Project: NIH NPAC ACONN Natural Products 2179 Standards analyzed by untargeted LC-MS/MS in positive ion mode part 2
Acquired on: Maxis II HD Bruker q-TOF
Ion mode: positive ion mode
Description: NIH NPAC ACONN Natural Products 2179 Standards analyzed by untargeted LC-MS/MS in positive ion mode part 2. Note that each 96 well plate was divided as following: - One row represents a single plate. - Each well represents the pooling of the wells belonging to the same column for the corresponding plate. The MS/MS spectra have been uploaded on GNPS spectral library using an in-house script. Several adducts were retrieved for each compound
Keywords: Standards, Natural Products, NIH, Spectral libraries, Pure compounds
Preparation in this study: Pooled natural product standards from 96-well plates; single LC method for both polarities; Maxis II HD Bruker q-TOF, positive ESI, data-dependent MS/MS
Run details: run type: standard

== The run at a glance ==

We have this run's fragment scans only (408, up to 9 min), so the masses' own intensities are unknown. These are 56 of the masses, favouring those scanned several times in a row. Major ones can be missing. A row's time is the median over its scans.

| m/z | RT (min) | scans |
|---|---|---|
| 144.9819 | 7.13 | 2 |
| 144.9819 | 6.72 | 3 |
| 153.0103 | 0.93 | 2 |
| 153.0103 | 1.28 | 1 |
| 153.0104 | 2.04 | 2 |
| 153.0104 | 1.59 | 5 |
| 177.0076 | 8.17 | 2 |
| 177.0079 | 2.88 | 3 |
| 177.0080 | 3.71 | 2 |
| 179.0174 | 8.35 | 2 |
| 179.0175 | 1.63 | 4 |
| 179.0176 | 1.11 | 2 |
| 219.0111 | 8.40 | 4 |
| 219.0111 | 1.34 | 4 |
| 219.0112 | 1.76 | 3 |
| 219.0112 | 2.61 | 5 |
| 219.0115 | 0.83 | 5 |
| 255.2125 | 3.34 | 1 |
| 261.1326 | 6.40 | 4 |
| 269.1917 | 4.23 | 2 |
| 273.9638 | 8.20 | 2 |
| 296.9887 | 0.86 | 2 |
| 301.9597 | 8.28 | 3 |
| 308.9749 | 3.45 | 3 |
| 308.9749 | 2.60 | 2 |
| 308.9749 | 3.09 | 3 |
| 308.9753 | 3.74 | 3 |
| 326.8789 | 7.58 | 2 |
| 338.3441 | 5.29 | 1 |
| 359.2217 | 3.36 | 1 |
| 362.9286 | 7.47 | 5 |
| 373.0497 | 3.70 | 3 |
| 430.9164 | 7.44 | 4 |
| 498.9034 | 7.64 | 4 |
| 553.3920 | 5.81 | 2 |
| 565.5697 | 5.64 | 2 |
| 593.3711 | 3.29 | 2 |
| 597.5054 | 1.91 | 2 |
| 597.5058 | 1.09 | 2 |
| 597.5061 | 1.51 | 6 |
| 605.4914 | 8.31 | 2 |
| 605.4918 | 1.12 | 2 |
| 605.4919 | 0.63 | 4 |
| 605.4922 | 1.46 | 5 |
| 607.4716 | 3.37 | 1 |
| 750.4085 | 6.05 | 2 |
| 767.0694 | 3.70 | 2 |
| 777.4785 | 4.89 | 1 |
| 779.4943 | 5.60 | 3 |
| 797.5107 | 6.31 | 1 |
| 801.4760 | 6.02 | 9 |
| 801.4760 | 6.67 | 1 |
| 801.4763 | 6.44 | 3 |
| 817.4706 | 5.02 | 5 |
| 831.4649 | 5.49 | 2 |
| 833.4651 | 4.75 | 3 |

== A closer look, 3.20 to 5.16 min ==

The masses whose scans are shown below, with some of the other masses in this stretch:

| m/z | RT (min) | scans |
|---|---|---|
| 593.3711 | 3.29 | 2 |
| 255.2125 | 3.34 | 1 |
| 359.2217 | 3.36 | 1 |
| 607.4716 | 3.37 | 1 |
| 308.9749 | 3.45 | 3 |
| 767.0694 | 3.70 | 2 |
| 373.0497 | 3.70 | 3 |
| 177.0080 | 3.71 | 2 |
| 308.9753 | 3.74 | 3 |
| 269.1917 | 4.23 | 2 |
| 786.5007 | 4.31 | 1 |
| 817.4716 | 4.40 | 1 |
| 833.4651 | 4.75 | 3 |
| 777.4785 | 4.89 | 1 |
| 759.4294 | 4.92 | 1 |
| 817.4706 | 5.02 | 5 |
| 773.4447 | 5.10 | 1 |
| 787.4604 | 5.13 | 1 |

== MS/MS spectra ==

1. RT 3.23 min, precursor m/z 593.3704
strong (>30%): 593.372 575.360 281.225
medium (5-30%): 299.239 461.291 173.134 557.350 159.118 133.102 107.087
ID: Assigned ions: 575.360 C33H51O8+, 461.291 C27H41O6+, 299.239 C21H31O+, 281.225 C21H29+. Likely formula C33H52O9 ([M+H]+, ion C33H53O9+).

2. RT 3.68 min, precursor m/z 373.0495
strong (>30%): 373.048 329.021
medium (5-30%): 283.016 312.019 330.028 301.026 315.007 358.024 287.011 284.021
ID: Likely formula C19H13ClO6 ([M+H]+, ion C19H14ClO6+).

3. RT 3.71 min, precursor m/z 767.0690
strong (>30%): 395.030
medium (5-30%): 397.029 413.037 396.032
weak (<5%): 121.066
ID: Appears at about the same time as scan 2, and the two masses fit one molecule, C19H13ClO6, as [M+H]+ there and [2M+Na]+ here. That would make the ion C38H26Cl2NaO12+.

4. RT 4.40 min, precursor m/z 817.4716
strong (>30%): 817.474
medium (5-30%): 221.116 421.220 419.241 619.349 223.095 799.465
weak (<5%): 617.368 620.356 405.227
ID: Likely formula C43H70O13 ([M+Na]+, ion C43H70NaO13+).

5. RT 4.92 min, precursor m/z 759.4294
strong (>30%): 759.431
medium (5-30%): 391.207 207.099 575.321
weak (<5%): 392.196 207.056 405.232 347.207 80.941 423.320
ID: Assigned product ions: 405.232 C23H33O6+, 207.099 C10H16NaO3+. Composition C40H64NaO12+; not identified further. Class: Macrolides and analogues.

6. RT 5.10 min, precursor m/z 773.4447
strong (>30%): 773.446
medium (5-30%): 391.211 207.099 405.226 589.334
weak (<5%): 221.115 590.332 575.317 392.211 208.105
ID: C41H66O12, seen as [M+Na]+; assigned to Monactin, CCC1CC2CCC(O2)C(C)C(=O)OC(C)CC2CCC(O2)C(C)C(=O)OC(C)CC2CCC(O2)C(C)C(=O)OC(C)CC2CCC(O2)C(C)C(=O)O1.
Possible structures for C41H66O12 [M+Na]+ (probability): 98% Monactin, CCC1CC2CCC(O2)C(C)C(=O)OC(C)CC2CCC(O2)C(C)C(=O)OC(C)CC2CCC(O2)C(C)C(=O)OC(C)CC2CCC(O2)C(C)C(=O)O1; 2% not listed

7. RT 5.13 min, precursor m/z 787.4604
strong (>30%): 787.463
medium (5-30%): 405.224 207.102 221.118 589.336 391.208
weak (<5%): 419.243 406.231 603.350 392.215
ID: Composition C42H68NaO12+; not identified further.

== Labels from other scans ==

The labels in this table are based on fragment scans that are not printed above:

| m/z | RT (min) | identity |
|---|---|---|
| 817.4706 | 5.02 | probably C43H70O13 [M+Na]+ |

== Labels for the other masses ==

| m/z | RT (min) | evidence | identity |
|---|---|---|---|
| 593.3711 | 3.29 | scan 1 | probably C33H52O9 [M+H]+ |
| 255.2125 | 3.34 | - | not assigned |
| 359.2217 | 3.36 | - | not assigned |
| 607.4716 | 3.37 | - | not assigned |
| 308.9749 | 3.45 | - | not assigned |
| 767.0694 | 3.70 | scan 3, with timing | probably [2M+Na]+ of the molecule that gives 373.0497 (C19H13ClO6) |
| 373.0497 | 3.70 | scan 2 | probably C19H13ClO6 [M+H]+ |
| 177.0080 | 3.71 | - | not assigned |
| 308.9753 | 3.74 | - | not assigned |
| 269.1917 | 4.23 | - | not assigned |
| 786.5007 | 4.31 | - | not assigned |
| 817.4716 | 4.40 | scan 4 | probably C43H70O13 [M+Na]+ |
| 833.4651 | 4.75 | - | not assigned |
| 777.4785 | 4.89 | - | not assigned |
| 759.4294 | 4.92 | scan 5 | C40H64NaO12+ |
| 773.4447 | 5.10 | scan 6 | Monactin, C41H66O12 [M+Na]+ |
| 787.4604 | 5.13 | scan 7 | C42H68NaO12+ |

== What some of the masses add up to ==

- At 3.70 min, 2 masses probably come from one molecule, C19H13ClO6: 373.0497 [M+H]+ and 767.0694 [2M+Na]+.